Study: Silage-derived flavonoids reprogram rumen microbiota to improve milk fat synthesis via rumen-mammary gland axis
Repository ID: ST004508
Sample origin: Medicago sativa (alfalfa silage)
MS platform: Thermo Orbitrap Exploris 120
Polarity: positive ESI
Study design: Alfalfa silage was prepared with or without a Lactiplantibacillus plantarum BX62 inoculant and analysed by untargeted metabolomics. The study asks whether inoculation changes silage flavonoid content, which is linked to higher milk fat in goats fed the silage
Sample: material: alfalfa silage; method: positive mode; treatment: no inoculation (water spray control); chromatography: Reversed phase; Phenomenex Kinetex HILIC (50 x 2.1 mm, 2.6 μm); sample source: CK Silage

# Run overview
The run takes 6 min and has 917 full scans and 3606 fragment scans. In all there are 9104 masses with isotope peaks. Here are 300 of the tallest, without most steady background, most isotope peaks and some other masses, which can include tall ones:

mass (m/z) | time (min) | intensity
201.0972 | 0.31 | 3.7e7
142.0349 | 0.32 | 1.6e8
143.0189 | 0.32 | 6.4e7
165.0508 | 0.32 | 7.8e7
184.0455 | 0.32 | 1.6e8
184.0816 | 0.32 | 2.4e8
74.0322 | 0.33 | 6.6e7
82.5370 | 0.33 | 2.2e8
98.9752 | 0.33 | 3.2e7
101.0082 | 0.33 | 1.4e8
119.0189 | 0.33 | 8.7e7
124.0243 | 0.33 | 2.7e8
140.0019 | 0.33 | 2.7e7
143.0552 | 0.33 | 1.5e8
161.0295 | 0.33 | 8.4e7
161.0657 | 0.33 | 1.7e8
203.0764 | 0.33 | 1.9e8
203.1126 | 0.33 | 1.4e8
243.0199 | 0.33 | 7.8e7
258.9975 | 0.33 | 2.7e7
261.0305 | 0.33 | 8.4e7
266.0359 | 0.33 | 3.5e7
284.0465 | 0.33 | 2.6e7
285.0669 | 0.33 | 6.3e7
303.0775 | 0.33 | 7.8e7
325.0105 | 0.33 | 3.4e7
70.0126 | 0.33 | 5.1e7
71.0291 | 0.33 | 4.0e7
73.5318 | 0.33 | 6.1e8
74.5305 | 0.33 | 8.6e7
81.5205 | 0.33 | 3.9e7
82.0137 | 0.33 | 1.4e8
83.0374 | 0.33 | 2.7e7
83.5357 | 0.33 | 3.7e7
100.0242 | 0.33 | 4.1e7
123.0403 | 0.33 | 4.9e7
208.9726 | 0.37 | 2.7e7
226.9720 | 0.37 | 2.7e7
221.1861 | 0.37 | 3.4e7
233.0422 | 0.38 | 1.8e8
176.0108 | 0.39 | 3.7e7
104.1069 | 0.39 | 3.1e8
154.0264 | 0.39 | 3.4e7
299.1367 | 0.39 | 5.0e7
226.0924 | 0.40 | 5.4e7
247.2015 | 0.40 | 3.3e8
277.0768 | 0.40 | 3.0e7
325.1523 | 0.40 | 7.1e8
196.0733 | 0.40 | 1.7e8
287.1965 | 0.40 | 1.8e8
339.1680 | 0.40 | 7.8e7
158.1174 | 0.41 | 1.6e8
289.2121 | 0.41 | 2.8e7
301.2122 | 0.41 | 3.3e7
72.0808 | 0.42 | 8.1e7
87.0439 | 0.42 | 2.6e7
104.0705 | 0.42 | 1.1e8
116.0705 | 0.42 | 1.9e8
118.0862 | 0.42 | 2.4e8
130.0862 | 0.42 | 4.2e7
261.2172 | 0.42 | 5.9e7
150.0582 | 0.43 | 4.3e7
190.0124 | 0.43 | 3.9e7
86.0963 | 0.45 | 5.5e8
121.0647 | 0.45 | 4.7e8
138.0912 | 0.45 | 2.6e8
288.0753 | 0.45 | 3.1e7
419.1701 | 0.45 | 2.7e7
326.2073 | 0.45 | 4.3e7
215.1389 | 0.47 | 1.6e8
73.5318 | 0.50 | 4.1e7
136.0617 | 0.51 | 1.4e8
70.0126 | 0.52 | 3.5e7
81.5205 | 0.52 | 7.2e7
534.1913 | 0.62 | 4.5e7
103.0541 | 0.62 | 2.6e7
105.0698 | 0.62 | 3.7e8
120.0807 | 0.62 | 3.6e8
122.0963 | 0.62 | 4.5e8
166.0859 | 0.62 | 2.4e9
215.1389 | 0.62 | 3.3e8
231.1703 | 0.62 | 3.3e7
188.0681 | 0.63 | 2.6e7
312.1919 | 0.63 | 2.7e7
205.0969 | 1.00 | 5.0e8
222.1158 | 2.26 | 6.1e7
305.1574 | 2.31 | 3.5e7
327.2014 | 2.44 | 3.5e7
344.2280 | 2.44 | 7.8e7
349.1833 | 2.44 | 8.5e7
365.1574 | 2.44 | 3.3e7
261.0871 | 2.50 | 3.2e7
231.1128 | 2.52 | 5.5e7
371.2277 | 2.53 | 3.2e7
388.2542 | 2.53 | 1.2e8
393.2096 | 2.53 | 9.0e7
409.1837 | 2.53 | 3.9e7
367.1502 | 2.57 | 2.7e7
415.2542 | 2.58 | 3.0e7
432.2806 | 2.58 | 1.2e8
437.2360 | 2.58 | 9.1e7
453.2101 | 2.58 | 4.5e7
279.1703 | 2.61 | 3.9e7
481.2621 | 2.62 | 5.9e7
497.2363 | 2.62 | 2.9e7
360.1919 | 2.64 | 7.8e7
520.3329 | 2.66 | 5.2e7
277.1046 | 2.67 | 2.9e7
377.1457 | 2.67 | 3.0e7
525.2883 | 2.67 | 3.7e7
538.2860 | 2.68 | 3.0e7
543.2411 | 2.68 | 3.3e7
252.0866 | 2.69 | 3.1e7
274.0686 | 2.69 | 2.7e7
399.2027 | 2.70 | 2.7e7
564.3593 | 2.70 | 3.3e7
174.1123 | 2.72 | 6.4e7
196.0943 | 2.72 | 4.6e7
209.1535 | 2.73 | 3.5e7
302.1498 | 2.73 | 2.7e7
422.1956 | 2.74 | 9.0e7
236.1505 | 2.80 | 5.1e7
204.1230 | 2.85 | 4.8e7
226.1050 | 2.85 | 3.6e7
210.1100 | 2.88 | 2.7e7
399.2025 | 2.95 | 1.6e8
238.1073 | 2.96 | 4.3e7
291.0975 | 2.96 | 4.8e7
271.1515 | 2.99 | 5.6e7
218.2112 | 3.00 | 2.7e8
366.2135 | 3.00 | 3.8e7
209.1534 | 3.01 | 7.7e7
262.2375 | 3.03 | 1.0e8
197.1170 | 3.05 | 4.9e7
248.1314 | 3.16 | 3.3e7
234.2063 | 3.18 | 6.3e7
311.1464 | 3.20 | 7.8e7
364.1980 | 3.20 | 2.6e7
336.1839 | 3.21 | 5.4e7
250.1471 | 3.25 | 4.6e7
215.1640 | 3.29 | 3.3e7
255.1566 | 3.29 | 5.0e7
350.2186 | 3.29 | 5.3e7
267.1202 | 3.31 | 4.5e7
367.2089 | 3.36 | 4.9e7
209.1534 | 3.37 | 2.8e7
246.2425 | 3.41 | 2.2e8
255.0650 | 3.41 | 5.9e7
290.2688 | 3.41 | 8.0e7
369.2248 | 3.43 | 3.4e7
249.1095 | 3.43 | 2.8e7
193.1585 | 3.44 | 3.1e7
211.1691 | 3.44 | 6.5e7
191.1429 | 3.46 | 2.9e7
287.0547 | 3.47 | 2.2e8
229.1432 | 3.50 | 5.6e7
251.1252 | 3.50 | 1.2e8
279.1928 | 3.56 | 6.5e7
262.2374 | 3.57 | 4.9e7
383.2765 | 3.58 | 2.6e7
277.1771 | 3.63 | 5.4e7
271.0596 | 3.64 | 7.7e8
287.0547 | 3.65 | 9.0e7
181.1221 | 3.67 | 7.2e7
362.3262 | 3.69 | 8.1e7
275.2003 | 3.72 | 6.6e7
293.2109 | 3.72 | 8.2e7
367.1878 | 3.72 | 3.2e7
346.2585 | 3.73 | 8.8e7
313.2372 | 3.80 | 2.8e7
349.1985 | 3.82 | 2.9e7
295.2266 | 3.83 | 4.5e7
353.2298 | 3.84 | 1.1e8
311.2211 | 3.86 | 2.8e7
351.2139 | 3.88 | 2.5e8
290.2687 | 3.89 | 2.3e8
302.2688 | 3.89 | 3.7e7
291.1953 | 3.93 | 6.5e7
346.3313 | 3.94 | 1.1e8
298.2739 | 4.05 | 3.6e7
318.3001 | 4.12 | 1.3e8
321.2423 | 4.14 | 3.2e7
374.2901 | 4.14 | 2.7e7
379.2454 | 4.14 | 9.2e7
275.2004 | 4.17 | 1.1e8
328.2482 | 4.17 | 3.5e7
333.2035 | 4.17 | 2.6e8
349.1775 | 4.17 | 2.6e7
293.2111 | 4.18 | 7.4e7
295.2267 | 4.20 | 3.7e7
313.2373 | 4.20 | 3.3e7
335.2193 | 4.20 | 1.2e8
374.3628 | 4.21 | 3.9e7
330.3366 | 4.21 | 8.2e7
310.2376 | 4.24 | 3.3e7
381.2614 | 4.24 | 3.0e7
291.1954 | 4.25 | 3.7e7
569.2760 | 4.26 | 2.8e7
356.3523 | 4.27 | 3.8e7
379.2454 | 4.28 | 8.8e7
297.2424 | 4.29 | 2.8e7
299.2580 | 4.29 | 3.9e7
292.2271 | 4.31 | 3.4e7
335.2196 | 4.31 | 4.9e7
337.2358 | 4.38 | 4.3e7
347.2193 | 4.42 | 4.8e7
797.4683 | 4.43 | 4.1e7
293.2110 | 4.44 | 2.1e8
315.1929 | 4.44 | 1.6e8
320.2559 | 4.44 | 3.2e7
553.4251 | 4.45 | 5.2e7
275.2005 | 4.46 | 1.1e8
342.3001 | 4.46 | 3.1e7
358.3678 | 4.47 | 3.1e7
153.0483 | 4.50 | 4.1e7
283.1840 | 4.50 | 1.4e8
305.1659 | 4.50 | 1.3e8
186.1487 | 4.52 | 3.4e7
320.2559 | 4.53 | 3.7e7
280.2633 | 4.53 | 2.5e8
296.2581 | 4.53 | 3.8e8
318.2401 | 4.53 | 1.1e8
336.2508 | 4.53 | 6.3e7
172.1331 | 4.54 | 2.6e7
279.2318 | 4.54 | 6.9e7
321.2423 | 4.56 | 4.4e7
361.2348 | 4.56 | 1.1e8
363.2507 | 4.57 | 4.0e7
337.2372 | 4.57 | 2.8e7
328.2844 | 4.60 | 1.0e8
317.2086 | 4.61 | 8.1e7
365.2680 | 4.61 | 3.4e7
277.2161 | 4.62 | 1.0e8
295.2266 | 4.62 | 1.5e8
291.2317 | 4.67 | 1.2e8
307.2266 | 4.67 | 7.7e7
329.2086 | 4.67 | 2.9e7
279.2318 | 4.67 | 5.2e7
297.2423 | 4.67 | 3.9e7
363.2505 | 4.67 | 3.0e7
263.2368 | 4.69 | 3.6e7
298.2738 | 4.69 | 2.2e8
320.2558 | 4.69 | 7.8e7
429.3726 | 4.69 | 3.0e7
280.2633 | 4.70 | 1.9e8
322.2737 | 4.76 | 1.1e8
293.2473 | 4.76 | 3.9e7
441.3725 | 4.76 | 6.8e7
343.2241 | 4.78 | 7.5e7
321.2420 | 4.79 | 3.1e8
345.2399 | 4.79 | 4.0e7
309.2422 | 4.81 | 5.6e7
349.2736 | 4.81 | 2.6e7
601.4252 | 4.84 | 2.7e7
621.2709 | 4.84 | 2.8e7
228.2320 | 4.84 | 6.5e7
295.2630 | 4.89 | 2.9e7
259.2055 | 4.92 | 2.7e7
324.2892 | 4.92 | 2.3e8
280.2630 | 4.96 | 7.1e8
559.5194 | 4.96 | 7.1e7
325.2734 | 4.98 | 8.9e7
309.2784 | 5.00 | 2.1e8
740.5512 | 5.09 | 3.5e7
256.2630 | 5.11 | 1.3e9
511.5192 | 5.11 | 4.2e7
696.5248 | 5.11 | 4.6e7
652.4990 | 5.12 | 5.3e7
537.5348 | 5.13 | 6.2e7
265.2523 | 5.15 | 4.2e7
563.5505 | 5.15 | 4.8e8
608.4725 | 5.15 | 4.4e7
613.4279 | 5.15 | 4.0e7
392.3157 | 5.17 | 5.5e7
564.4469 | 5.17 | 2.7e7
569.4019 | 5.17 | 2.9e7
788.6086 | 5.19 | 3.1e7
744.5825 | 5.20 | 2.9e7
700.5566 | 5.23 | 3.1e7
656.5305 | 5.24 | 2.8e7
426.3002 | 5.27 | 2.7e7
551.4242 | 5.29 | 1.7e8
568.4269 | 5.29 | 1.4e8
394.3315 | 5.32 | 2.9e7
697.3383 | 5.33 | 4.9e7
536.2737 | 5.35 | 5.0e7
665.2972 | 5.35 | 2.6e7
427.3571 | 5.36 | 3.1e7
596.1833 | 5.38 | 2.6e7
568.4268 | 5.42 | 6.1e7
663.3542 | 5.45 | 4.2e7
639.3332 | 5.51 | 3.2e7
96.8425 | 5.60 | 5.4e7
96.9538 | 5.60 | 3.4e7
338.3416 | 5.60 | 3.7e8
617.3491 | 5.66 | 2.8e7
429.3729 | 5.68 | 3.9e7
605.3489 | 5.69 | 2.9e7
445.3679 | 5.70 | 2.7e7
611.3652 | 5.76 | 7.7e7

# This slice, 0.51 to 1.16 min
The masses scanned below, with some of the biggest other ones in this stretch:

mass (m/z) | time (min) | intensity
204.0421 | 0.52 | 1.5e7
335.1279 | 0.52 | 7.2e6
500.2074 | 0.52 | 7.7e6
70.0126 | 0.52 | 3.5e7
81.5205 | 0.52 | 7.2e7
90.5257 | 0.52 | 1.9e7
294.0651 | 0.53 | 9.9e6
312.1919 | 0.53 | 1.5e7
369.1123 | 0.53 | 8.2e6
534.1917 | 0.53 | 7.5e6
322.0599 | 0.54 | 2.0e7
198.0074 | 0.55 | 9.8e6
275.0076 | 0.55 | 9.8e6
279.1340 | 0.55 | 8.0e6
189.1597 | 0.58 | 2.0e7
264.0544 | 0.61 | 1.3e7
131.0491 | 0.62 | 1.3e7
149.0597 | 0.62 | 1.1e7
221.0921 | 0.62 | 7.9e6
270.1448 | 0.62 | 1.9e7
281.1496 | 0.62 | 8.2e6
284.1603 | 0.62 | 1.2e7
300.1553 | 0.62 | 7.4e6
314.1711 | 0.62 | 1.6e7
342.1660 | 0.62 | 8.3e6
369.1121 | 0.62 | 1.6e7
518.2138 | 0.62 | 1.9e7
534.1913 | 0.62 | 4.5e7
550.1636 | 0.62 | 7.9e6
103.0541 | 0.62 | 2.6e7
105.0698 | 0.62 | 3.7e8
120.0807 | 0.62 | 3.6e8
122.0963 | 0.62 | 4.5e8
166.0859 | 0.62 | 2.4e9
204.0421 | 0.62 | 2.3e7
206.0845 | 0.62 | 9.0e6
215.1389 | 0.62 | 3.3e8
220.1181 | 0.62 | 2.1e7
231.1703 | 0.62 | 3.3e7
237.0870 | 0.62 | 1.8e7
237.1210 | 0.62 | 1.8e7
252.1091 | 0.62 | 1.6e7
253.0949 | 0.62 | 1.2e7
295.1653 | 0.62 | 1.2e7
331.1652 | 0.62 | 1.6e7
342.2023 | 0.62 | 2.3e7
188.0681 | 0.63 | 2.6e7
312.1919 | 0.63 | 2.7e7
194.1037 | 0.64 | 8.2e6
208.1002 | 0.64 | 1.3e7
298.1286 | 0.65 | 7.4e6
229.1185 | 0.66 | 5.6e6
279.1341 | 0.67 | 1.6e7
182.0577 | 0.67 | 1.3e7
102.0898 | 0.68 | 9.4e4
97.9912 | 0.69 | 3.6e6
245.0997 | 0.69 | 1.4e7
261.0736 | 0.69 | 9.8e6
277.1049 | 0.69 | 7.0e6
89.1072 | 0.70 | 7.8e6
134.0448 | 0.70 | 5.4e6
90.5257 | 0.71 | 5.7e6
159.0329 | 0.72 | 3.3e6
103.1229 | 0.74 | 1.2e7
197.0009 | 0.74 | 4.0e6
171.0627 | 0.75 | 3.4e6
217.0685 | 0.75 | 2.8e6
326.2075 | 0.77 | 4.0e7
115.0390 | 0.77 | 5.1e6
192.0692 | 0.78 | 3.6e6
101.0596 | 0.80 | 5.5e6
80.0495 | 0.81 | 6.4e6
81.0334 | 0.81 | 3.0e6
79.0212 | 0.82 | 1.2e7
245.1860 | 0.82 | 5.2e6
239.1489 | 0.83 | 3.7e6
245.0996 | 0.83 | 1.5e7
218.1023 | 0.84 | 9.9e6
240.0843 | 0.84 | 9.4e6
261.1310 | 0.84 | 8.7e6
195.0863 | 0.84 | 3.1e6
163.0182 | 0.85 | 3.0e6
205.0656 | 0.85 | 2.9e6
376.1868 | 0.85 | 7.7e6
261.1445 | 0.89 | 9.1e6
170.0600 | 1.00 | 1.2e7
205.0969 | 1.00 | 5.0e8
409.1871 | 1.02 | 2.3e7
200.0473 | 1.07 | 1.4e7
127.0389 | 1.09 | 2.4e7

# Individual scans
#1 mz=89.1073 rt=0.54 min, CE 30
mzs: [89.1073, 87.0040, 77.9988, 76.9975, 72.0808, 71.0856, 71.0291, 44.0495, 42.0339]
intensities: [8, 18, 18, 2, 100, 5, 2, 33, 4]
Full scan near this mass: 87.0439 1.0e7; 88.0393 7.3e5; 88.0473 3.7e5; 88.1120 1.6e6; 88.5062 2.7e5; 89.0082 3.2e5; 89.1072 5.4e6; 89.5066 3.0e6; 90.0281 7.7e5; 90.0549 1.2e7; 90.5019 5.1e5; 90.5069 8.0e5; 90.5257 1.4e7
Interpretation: C4H13N2+; most likely C4H12N2 as [M+H]+. No structure assigned.
Fragment ions: 89.1073 precursor | 72.0808 C4H10N+ (loss of NH3) | 44.0495 C2H6N+ (loss of C2H7N)
Ranked candidates for C4H12N2 [M+H]+: 0.10 N-Ethylethylenediamine, CCNCCN | 0.10 Putrescine, NCCCCN | 0.80 none of these

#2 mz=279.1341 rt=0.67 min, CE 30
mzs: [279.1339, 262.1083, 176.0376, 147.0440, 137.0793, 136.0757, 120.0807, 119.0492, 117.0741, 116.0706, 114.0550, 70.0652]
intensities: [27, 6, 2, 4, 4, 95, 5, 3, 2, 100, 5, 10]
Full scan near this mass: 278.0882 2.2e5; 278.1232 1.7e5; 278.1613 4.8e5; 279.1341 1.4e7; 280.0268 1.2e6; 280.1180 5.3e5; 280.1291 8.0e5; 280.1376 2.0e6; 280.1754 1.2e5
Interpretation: Level 2: tyrosyl-proline | C14H18N2O4 | [M+H]+ | NC(Cc1ccc(O)cc1)C(=O)N1CCCC1C(=O)O.
Fragment ions: 279.1339 precursor | 262.1083 C14H16NO4+ (loss of NH3) | 147.0440 C9H7O2+ | 136.0757 C8H10NO+ tyrosine immonium | 120.0807 C8H10N+ phenylalanine immonium | 119.0492 C8H7O+ | 116.0706 C5H10NO2+ (*N1CCCC1C(=O)O) | 114.0550 C5H8NO2+ (*N1CCCC1C(=O)O) | 70.0652 C4H8N+ pyrrolinium (proline/pyrrolidine immonium)

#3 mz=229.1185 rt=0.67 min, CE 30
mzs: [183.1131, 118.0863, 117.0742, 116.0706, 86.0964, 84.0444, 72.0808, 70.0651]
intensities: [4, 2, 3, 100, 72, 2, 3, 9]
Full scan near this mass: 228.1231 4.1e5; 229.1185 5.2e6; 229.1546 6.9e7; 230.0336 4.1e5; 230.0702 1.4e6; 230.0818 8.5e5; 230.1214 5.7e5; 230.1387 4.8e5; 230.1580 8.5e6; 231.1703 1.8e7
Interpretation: C10H17N2O4+; most likely C10H16N2O4 as [M+H]+. No structure assigned. The spectrum may be mixed.
Fragment ions: 116.0706 C5H10NO2+ | 86.0964 C5H12N+ | 70.0651 C4H8N+
Ranked candidates for C10H16N2O4 [M+H]+: 0.24 Pyroglutamylvaline, CC(C)C(NC(=O)C1CCC(=O)N1)C(=O)O | 0.03 Hydroxyprolyl-Proline, O=C(O)C1CCCN1C(=O)C1CC(O)CN1 | 0.03 CC(C)C(N)C(=O)N1C(=O)CCC1C(=O)O | 0.70 none of these

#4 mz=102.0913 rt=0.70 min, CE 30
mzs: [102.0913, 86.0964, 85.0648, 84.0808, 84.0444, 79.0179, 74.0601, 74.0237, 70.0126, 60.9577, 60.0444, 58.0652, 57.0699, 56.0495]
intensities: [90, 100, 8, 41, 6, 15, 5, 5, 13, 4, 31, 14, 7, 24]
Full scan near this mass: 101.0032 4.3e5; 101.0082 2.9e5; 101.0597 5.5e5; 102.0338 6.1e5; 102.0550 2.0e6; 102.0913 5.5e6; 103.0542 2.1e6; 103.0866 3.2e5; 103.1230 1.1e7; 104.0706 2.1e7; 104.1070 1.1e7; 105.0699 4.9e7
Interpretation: Ion formula C5H12NO+; adduct and structure open.

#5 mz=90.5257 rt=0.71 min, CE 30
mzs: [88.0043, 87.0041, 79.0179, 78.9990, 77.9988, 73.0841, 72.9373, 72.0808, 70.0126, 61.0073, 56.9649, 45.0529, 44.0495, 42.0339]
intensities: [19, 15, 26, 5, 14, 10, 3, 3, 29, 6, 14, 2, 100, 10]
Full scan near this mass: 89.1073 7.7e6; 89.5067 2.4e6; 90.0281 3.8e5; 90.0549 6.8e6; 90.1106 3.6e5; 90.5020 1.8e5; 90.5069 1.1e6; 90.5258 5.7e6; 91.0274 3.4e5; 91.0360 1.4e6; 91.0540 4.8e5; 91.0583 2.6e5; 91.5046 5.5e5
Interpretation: Unknown. The spectrum may be mixed.

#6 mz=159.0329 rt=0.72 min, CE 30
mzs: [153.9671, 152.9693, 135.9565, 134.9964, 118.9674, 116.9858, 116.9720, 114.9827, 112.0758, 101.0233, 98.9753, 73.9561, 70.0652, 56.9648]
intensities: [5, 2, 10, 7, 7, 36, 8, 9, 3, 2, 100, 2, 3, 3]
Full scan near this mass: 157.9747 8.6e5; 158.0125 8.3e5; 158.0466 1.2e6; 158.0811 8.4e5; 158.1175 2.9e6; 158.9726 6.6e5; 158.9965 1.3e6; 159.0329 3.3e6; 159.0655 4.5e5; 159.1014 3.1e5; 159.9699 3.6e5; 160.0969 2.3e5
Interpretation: Reads as inorganic or metal-containing ion. The spectrum may be mixed.

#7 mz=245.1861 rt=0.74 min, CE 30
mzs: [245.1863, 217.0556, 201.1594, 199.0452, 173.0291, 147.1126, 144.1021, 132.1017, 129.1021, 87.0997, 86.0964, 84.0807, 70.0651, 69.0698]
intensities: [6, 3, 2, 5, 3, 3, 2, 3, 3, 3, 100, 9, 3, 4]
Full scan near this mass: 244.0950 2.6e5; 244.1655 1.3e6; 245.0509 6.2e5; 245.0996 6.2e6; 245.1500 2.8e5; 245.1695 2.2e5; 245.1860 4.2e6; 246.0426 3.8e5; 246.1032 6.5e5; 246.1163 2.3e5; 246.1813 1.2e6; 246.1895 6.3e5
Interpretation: Likely H-Ile-Leu-OH, CCC(C)C(N)C(=O)NC(CC(C)C)C(=O)O or a close isomer (C12H24N2O3, [M+H]+). The spectrum may be mixed.
Fragment ions: 245.1863 precursor | 86.0964 C5H12N+ | 84.0807 C5H10N+

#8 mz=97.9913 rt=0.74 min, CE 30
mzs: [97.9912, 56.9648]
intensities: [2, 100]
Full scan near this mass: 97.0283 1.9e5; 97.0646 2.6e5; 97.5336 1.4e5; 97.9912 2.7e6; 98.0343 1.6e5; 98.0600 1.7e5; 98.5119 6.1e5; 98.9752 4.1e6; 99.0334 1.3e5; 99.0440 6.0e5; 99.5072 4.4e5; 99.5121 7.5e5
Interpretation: Reads as inorganic or metal-containing ion.

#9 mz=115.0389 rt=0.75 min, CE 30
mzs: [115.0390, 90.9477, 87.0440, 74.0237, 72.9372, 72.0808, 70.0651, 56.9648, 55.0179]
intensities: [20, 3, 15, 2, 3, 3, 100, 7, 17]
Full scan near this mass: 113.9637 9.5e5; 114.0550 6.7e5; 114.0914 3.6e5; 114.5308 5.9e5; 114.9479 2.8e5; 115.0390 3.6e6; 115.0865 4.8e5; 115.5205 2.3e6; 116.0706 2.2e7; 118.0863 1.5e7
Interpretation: By mass alone: 87.0440 C4H7O2+, 55.0179 C3H3O+. The spectrum may be mixed.

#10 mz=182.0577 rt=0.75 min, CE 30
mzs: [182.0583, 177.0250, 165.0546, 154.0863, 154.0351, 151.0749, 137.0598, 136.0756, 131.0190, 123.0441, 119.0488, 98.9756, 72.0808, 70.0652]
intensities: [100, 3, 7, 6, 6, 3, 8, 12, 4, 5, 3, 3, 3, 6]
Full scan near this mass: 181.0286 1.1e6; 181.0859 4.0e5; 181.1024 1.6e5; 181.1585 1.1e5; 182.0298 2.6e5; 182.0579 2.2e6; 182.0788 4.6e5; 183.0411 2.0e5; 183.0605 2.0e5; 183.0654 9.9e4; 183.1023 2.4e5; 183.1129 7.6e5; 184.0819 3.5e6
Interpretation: Ion formula C7H13KNO2+; adduct and structure open. Another ion of the same compound would help confirm this.

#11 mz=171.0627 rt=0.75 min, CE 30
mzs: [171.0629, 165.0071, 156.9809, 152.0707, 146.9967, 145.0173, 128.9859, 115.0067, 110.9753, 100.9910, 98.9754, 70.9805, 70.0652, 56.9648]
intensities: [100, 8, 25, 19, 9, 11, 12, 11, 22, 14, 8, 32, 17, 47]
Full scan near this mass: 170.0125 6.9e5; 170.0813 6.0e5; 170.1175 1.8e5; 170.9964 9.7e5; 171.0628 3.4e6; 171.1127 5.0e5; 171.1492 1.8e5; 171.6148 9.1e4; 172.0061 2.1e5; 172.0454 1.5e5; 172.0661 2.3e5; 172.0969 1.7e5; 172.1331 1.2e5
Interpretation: Not annotated.

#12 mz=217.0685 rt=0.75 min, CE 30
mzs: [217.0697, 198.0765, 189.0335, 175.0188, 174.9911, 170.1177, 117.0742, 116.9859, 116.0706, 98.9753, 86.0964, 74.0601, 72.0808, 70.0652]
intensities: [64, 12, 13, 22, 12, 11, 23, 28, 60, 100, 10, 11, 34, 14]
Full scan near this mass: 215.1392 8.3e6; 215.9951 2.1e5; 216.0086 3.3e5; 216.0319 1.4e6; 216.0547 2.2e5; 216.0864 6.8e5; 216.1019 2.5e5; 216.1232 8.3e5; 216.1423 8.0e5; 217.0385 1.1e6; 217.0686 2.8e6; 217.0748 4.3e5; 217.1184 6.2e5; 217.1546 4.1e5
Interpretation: By mass alone: 74.0601 C3H8NO+, 70.0652 C4H8N+. The spectrum may be mixed.

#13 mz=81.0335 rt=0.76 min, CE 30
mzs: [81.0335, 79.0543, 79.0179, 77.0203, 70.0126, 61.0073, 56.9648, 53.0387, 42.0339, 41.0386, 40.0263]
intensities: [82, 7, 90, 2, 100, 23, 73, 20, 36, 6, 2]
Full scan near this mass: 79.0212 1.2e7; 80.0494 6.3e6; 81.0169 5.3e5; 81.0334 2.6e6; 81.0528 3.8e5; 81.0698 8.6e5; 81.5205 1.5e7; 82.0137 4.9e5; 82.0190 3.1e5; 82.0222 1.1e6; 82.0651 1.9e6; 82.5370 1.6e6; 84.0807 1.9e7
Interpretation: C5H5O+; most likely C5H4O as [M+H]+. No structure assigned. The spectrum may be mixed.

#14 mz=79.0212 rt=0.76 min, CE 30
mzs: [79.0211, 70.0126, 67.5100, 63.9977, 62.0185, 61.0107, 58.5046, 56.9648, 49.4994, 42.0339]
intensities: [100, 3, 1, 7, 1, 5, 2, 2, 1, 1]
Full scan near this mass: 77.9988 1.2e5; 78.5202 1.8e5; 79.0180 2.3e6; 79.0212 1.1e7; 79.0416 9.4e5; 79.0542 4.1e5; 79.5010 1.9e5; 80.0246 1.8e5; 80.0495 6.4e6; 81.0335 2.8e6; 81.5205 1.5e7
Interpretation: [M+H]+ of C2H6OS, probably Dimethyl sulfoxide, C[S+](C)[O-]. Likely class: Sulfoxides.
Fragment ions: 79.0211 precursor | 61.0107 C2H5S+ (loss of H2O)
Ranked candidates for C2H6OS [M+H]+: 0.85 Dimethyl sulfoxide, C[S+](C)[O-] | 0.10 2-Mercaptoethanol, OCCS | 0.05 none of these

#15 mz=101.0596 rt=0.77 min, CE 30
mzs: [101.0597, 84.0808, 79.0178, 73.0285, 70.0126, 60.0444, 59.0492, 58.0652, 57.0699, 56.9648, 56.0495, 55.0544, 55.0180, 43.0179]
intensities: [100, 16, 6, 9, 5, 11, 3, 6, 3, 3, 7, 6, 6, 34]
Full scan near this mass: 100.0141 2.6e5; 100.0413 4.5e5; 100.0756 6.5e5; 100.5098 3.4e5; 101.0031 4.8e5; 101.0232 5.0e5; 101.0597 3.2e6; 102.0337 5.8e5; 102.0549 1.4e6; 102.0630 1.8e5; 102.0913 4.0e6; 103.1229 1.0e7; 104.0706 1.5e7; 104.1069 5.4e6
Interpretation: Precursor loses C2H4 to 73.0285, CH2O2 to 55.0544, C2H6O to 55.0180. By mass alone: 73.0285 C3H5O2+, 60.0444 C2H6NO+, 59.0492 C3H7O+, 57.0699 C4H9+, 56.0495 C3H6N+, 55.0544 C4H7+, 55.0180 C3H3O+, 43.0179 C2H3O+.

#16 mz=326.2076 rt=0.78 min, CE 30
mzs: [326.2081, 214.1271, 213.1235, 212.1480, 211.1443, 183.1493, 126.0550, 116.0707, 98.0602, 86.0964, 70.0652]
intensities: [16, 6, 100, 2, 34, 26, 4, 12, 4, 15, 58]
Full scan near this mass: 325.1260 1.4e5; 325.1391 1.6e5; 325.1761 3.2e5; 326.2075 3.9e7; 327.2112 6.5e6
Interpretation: Tentatively Ile-Pro-Pro, CCC(C)C(N)C(=O)N1CCCC1C(=O)N1CCCC1C(=O)O or a related isomer (C16H27N3O4, [M+H]+).
Fragment ions: 326.2081 precursor | 213.1235 C10H17N2O3+ | 211.1443 C11H19N2O2+ | 183.1493 C10H19N2O+ | 116.0707 C5H10NO2+ | 98.0602 C5H8NO+ | 86.0964 C5H12N+ | 70.0652 C4H8N+

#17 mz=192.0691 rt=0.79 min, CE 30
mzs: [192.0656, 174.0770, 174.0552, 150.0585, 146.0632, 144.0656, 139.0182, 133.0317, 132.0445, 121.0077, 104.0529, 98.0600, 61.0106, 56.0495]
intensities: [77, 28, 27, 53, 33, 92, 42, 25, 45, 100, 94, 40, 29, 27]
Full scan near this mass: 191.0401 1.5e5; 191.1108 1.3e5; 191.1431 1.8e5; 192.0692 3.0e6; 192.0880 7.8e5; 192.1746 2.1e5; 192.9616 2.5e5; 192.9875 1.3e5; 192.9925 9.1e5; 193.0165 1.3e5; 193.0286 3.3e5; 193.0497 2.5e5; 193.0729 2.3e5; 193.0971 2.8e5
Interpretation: Ion formula C7H14NO3S+; adduct and structure open.
Fragment ions: 150.0585 C5H12NO2S+ (loss of C2H2O) | 146.0632 C6H12NOS+ (loss of CH2O2) | 144.0656 C6H10NO3+ (loss of CH4S) | 133.0317 C5H9O2S+ (loss of C2H5NO) | 104.0529 C4H10NS+ (loss of C3H4O3) | 98.0600 C5H8NO+ (loss of C2H6O2S) | 61.0106 C2H5S+ | 56.0495 C3H6N+

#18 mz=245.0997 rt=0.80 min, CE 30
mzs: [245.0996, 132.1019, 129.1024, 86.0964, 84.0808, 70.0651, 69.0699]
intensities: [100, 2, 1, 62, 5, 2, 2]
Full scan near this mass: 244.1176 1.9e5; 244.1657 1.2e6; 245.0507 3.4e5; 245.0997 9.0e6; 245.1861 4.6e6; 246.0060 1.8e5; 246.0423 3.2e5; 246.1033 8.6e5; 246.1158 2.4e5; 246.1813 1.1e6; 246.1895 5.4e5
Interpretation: By mass alone: 86.0964 C5H12N+, 84.0808 C5H10N+.

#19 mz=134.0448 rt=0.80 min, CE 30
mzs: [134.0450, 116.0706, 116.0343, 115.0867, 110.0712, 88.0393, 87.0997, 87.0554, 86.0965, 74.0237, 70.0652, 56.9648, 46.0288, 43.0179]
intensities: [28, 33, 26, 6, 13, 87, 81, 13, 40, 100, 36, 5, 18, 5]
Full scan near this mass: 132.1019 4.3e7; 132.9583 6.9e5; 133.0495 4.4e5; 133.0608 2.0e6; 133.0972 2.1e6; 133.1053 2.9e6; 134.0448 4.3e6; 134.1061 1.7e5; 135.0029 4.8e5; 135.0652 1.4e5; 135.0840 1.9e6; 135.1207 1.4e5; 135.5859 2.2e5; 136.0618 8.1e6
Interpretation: [M+H]+ of C4H7NO4, probably Aspartic acid, NC(CC(=O)O)C(=O)O.
Fragment ions: 134.0450 precursor | 116.0343 C4H6NO3+ (loss of H2O) | 88.0393 C3H6NO2+ (loss of CH2O2) | 74.0237 C2H4NO2+ (loss of C2H4O2) | 46.0288 CH4NO+ (loss of C3H4O3) | 43.0179 C2H3O+ (loss of C2H5NO3)
Ranked candidates for C4H7NO4 [M+H]+: 0.77 Aspartic acid, NC(CC(=O)O)C(=O)O | 0.23 none of these

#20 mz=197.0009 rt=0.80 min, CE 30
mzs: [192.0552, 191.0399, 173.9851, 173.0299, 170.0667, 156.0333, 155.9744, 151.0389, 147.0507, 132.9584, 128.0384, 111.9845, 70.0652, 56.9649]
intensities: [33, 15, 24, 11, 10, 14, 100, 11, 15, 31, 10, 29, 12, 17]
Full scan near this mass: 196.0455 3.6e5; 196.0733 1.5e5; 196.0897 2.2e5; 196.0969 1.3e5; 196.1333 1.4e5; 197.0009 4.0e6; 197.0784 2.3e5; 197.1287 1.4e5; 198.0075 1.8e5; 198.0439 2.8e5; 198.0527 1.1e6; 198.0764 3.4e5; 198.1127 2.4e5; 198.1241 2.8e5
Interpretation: Reads as metal adduct ion.

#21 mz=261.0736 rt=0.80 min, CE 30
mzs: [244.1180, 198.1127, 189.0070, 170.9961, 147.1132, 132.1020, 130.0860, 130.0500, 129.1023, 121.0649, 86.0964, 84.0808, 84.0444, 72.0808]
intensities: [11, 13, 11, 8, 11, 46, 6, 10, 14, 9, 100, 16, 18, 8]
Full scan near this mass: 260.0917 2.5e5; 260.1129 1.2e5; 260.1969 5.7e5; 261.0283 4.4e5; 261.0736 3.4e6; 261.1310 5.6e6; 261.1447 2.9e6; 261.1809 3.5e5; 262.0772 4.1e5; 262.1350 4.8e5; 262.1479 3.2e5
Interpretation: By mass alone: 132.1020 C6H14NO2+, 130.0860 C6H12NO2+, 130.0500 C5H8NO3+, 129.1023 C6H13N2O+, 121.0649 C8H9O+, 86.0964 C5H12N+, 84.0808 C5H10N+, 84.0444 C4H6NO+, 72.0808 C4H10N+. The spectrum may be mixed.

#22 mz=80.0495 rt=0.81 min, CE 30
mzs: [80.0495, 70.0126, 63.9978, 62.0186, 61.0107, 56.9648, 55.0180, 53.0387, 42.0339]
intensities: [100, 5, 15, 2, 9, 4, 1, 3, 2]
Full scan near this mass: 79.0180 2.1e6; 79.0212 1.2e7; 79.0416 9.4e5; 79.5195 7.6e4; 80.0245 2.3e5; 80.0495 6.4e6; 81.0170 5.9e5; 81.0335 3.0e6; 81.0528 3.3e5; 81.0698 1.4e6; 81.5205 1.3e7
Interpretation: Precursor loses HCN to 53.0387. By mass alone: 53.0387 C4H5+.

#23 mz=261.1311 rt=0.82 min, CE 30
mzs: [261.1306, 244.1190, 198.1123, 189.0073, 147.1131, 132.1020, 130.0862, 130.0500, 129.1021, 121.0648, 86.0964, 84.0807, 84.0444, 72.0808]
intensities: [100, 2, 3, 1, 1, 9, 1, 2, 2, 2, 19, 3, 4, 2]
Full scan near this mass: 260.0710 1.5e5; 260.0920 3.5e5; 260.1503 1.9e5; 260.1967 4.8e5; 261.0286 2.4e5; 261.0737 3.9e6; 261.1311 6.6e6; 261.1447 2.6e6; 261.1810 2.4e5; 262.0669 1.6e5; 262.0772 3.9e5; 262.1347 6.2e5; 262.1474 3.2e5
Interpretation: By mass alone: 132.1020 C6H14NO2+, 130.0862 C6H12NO2+, 129.1021 C6H13N2O+, 121.0648 C8H9O+, 86.0964 C5H12N+, 84.0807 C5H10N+, 84.0444 C4H6NO+, 72.0808 C4H10N+. The spectrum may be mixed.

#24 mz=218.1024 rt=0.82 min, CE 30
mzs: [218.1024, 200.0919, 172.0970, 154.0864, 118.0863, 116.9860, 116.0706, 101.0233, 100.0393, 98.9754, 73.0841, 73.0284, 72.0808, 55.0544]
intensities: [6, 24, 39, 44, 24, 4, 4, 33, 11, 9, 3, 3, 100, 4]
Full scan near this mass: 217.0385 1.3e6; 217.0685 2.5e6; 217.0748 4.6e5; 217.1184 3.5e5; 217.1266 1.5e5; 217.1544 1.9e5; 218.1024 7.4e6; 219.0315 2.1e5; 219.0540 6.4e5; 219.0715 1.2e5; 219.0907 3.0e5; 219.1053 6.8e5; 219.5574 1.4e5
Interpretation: [M+H]+ of C9H15NO5, probably 2-(3-carboxypropanoylamino)-3-methylbutanoic acid, CC(C)C(NC(=O)CCC(=O)O)C(=O)O.
Fragment ions: 218.1024 precursor | 200.0919 C9H14NO4+ (loss of H2O) | 172.0970 C8H14NO3+ (loss of CH2O2) | 154.0864 C8H12NO2+ (loss of CH2O2 + H2O) | 118.0863 C5H12NO2+ (*NC(C(=O)O)C(C)C) | 101.0233 C4H5O3+ (*C(=O)CCC(=O)O) | 100.0393 C4H6NO2+ | 72.0808 C4H10N+ valine immonium
Ranked candidates for C9H15NO5 [M+H]+: 0.72 2-(3-carboxypropanoylamino)-3-methylbutanoic acid, CC(C)C(NC(=O)CCC(=O)O)C(=O)O | 0.28 none of these

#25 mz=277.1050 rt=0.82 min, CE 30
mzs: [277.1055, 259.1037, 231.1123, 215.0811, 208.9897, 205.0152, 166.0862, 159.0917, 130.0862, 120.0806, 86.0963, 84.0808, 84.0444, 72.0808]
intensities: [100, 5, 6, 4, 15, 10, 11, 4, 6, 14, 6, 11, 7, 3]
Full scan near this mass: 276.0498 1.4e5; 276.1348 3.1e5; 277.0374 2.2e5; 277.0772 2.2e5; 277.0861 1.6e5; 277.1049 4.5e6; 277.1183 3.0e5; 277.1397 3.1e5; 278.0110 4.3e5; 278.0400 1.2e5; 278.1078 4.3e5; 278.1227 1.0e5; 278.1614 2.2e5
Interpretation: By mass alone: 159.0917 C10H11N2+, 130.0862 C6H12NO2+, 120.0806 C8H10N+, 86.0963 C5H12N+, 84.0808 C5H10N+, 84.0444 C4H6NO+, 72.0808 C4H10N+.

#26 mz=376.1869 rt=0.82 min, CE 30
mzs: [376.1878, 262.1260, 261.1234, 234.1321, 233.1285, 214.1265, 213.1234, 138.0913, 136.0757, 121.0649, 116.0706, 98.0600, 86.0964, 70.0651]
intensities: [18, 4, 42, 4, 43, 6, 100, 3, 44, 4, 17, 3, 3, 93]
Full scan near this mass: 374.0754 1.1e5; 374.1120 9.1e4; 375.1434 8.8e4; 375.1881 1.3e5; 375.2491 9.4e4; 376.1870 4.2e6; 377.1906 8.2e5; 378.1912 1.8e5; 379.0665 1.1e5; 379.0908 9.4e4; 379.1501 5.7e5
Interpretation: Likely Tyr-Pro-Pro, NC(Cc1ccc(O)cc1)C(=O)N1CCCC1C(=O)N1CCCC1C(=O)O or a close isomer (C19H25N3O5, [M+H]+).
Fragment ions: 376.1878 precursor | 261.1234 C14H17N2O3+ | 233.1285 C13H17N2O2+ | 213.1234 C10H17N2O3+ | 136.0757 C8H10NO+ | 116.0706 C5H10NO2+ | 70.0651 C4H8N+

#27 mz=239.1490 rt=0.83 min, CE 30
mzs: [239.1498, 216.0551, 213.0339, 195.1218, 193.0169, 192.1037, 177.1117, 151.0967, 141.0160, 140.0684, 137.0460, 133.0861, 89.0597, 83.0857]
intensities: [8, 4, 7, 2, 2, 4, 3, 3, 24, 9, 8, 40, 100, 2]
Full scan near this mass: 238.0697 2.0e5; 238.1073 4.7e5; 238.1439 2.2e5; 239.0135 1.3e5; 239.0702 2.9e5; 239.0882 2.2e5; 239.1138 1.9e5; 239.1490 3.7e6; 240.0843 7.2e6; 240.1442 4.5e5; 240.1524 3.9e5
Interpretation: Tentatively pentaethylene glycol, OCCOCCOCCOCCOCCO or a related isomer (C10H22O6, [M+H]+).
Fragment ions: 239.1498 precursor | 133.0861 C6H13O3+ | 89.0597 C4H9O2+
Ranked candidates for C10H22O6 [M+H]+: 0.45 pentaethylene glycol, OCCOCCOCCOCCOCCO | 0.55 none of these

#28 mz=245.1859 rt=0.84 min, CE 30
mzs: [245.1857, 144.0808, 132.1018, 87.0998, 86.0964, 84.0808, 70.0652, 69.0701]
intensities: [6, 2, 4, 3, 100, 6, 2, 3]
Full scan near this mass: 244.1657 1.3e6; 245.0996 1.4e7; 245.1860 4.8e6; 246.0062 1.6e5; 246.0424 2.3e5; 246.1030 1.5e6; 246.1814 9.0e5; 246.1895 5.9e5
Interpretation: C12H25N2O3+; most likely C12H24N2O3 as [M+H]+. No structure assigned. Likely class: Carboxylic acids and derivatives. The spectrum may be mixed.
Fragment ions: 245.1857 precursor | 86.0964 C5H12N+ | 84.0808 C5H10N+
Ranked candidates for C12H24N2O3 [M+H]+: 0.06 Isoleucylisoleucine, CCC(C)C(N)C(=O)NC(C(=O)O)C(C)CC | 0.05 Leucylleucine, CC(C)CC(N)C(=O)NC(CC(C)C)C(=O)O | 0.05 H-Leu-Ile-OH, CCC(C)C(NC(=O)C(N)CC(C)C)C(=O)O | 0.04 H-Ile-Leu-OH, CCC(C)C(N)C(=O)NC(CC(C)C)C(=O)O | 0.80 none of these

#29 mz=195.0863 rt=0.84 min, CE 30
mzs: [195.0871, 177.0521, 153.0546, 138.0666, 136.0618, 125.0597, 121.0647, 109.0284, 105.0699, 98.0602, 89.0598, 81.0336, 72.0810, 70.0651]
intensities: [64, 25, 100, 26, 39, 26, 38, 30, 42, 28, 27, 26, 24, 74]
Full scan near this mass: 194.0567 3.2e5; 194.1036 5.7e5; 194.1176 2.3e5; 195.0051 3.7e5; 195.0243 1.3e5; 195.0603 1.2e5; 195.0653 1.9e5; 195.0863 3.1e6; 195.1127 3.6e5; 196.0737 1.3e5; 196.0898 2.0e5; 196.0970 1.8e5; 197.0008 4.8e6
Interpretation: By mass alone: 138.0666 C6H8N3O+, 136.0618 C5H6N5+, 98.0602 C5H8NO+, 89.0598 C4H9O2+, 72.0810 C4H10N+, 70.0651 C4H8N+.

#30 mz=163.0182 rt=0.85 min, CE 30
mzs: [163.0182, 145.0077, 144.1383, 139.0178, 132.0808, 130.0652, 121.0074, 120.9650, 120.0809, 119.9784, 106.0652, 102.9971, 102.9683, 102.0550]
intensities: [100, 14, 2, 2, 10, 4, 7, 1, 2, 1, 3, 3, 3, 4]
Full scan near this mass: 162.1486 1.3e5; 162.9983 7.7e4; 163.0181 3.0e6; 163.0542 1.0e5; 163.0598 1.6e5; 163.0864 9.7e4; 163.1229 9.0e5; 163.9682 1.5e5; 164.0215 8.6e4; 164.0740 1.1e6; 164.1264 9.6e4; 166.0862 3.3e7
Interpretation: Precursor loses H2O to 145.0077, C2H2O to 121.0074, C2H4O2 to 102.9971.

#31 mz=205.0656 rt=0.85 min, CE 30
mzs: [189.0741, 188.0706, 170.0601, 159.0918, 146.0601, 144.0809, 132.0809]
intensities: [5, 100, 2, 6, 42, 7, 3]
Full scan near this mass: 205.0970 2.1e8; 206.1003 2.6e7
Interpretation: By mass alone: 159.0918 C10H11N2+, 144.0809 C10H10N+. The spectrum may be mixed.

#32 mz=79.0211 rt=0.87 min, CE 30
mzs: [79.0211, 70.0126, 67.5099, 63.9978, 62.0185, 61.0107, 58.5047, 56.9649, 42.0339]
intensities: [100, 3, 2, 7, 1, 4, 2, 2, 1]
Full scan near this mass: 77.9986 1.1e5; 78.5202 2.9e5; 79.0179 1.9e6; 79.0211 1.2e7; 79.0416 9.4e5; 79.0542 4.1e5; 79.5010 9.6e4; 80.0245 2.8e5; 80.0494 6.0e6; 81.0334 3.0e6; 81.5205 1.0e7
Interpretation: [M+H]+ of C2H6OS, probably Dimethyl sulfoxide, C[S+](C)[O-].
Fragment ions: 79.0211 precursor | 61.0107 C2H5S+ (loss of H2O)
Ranked candidates for C2H6OS [M+H]+: 0.85 Dimethyl sulfoxide, C[S+](C)[O-] | 0.10 2-Mercaptoethanol, OCCS | 0.05 none of these

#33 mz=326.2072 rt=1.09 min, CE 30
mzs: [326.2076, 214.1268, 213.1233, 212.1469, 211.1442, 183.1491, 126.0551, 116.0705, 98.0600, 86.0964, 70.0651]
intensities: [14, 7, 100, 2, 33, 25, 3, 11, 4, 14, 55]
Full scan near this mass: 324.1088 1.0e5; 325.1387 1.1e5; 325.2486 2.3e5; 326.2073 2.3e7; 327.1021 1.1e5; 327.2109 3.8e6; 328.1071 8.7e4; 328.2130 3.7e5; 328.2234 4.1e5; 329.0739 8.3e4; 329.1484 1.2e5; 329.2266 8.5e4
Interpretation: Tentatively Ile-Pro-Pro, CCC(C)C(N)C(=O)N1CCCC1C(=O)N1CCCC1C(=O)O or a related isomer (C16H27N3O4, [M+H]+).
Fragment ions: 326.2076 precursor | 213.1233 C10H17N2O3+ | 211.1442 C11H19N2O2+ | 183.1491 C10H19N2O+ | 116.0705 C5H10NO2+ | 98.0600 C5H8NO+ | 86.0964 C5H12N+ | 70.0651 C4H8N+

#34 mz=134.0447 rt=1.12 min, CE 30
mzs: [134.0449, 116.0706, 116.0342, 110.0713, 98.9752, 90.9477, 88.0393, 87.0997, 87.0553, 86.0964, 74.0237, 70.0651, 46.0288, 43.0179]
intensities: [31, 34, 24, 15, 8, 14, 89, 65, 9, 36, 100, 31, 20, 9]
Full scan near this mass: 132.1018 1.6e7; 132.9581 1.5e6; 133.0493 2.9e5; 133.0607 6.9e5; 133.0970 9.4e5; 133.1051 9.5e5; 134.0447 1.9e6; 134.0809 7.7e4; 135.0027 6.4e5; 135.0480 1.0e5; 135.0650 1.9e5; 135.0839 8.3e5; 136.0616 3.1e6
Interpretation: [M+H]+ of C4H7NO4, probably Aspartic acid, NC(CC(=O)O)C(=O)O.
Fragment ions: 134.0449 precursor | 116.0342 C4H6NO3+ (loss of H2O) | 88.0393 C3H6NO2+ (loss of CH2O2) | 74.0237 C2H4NO2+ (loss of C2H4O2) | 46.0288 CH4NO+ (loss of C3H4O3) | 43.0179 C2H3O+ (loss of C2H5NO3)
Ranked candidates for C4H7NO4 [M+H]+: 0.77 Aspartic acid, NC(CC(=O)O)C(=O)O | 0.23 none of these

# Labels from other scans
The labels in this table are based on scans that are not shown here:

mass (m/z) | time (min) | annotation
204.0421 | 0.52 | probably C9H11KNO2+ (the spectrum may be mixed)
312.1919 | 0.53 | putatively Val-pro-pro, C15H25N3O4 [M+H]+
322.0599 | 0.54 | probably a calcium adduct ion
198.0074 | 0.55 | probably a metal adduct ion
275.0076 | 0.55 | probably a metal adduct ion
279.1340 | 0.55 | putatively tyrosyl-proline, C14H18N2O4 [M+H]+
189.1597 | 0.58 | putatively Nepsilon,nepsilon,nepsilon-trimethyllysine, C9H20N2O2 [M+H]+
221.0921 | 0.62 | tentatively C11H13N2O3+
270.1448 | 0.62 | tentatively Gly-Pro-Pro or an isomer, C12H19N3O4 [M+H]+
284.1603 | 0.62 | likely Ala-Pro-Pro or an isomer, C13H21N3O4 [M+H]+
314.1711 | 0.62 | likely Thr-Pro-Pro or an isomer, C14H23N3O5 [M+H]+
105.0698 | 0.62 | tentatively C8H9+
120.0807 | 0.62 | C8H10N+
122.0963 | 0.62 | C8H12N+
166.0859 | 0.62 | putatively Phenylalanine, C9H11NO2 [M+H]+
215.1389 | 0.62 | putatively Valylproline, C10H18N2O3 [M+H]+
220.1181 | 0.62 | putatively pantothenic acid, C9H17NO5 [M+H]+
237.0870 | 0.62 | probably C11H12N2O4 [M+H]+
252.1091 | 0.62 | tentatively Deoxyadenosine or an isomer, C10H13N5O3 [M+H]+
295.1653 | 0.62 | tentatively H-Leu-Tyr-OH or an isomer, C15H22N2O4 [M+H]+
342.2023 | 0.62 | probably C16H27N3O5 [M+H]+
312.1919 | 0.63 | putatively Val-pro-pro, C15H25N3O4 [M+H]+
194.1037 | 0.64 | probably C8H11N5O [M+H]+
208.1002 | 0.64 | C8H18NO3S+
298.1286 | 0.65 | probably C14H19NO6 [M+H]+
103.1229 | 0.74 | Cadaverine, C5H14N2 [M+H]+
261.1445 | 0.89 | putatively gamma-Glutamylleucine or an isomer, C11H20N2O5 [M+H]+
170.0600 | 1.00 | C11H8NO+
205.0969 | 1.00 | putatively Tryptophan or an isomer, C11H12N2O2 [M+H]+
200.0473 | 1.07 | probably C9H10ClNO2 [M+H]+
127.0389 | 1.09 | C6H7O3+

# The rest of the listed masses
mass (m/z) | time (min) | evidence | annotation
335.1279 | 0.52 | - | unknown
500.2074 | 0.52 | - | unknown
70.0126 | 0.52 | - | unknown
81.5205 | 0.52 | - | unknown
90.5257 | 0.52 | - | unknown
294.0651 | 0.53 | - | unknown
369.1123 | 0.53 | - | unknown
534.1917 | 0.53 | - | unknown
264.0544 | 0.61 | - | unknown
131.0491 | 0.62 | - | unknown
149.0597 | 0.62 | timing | probably [M+H-NH3]+ of the molecule that gives 166.0859 (putatively Phenylalanine)
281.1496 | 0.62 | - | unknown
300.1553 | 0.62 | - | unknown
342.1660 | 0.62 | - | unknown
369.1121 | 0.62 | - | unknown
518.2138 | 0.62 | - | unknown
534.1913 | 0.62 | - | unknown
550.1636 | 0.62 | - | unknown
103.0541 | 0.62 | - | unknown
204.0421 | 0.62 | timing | probably [M+K]+ of the molecule that gives 166.0859 (putatively Phenylalanine)
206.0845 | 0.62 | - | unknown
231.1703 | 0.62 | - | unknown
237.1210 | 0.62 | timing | probably [M+Na]+ of the molecule that gives 215.1389 (putatively Valylproline)
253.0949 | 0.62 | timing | probably [M+K]+ of the molecule that gives 215.1389 (putatively Valylproline)
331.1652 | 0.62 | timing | probably [2M+H]+ of the molecule that gives 166.0859 (putatively Phenylalanine)
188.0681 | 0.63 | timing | probably [M+Na]+ of the molecule that gives 166.0859 (putatively Phenylalanine)
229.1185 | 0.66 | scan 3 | probably C10H16N2O4 [M+H]+ (the spectrum may be mixed)
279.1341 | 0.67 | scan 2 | putatively tyrosyl-proline, C14H18N2O4 [M+H]+
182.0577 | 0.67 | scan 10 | probably C7H13KNO2+
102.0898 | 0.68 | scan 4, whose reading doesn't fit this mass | unknown
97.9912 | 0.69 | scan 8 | probably an inorganic or metal-containing ion
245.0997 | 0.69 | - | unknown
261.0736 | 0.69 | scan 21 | unknown
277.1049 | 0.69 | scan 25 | unknown
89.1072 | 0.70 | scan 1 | probably C4H12N2 [M+H]+
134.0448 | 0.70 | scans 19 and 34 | likely Aspartic acid, C4H7NO4 [M+H]+
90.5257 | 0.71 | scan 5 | unknown
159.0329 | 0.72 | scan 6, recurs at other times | probably an inorganic or metal-containing ion (perhaps background, or a peak's tail)
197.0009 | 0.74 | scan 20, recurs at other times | probably a metal adduct ion (perhaps background, or a peak's tail)
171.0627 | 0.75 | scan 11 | unknown
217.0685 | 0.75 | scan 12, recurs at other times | unknown (perhaps background, or a peak's tail)
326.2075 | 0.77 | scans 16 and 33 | tentatively Ile-Pro-Pro or an isomer, C16H27N3O4 [M+H]+
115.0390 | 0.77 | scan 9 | unknown
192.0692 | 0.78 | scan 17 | C7H14NO3S+
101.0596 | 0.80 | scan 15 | unknown
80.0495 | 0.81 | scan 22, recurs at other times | unknown (perhaps background, or a peak's tail)
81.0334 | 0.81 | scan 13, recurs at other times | probably C5H4O [M+H]+ (the spectrum may be mixed) (perhaps background, or a peak's tail)
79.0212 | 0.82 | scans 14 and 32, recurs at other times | likely Dimethyl sulfoxide, C2H6OS [M+H]+, usually a lab contaminant (perhaps background, or a peak's tail)
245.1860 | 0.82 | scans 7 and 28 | likely H-Ile-Leu-OH or an isomer, C12H24N2O3 [M+H]+ (the spectrum may be mixed)
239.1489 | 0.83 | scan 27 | tentatively pentaethylene glycol or an isomer, C10H22O6 [M+H]+, usually a lab contaminant
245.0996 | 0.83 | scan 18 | unknown
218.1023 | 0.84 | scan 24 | likely 2-(3-carboxypropanoylamino)-3-methylbutanoic acid, C9H15NO5 [M+H]+
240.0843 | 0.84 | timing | probably [M+Na]+ of the molecule that gives 218.1023 (C9H15NO5)
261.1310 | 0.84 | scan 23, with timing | probably [M+Na]+ of the molecule that gives 239.1489 (tentatively pentaethylene glycol or an isomer), usually a lab contaminant
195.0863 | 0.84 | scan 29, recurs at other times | unknown (perhaps background, or a peak's tail)
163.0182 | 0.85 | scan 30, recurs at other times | unknown (perhaps background, or a peak's tail)
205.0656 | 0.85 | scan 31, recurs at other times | unknown (perhaps background, or a peak's tail)
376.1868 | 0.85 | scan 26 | likely Tyr-Pro-Pro or an isomer, C19H25N3O5 [M+H]+
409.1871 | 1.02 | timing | probably [2M+H]+ of the molecule that gives 205.0969 (putatively Tryptophan or an isomer)

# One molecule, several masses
- At 0.62 min, 5 masses probably come from one molecule, putatively Phenylalanine (C9H11NO2): 166.0859 [M+H]+, 188.0681 [M+Na]+, 204.0421 [M+K]+, 331.1652 [2M+H]+ and 149.0597 [M+H-NH3]+.
- At 0.62 min, 3 masses probably come from one molecule, putatively Valylproline (C10H18N2O3): 215.1389 [M+H]+, 237.1210 [M+Na]+ and 253.0949 [M+K]+.
- At 0.83 min, 2 masses probably come from one molecule, tentatively pentaethylene glycol or an isomer (C10H22O6), usually a lab contaminant: 239.1489 [M+H]+ and 261.1310 [M+Na]+.
- At 0.84 min, 2 masses probably come from one molecule, likely 2-(3-carboxypropanoylamino)-3-methylbutanoic acid (C9H15NO5): 218.1023 [M+H]+ and 240.0843 [M+Na]+.
- At 1.00 min, 2 masses probably come from one molecule, putatively Tryptophan or an isomer (C11H12N2O2): 205.0969 [M+H]+ and 409.1871 [2M+H]+.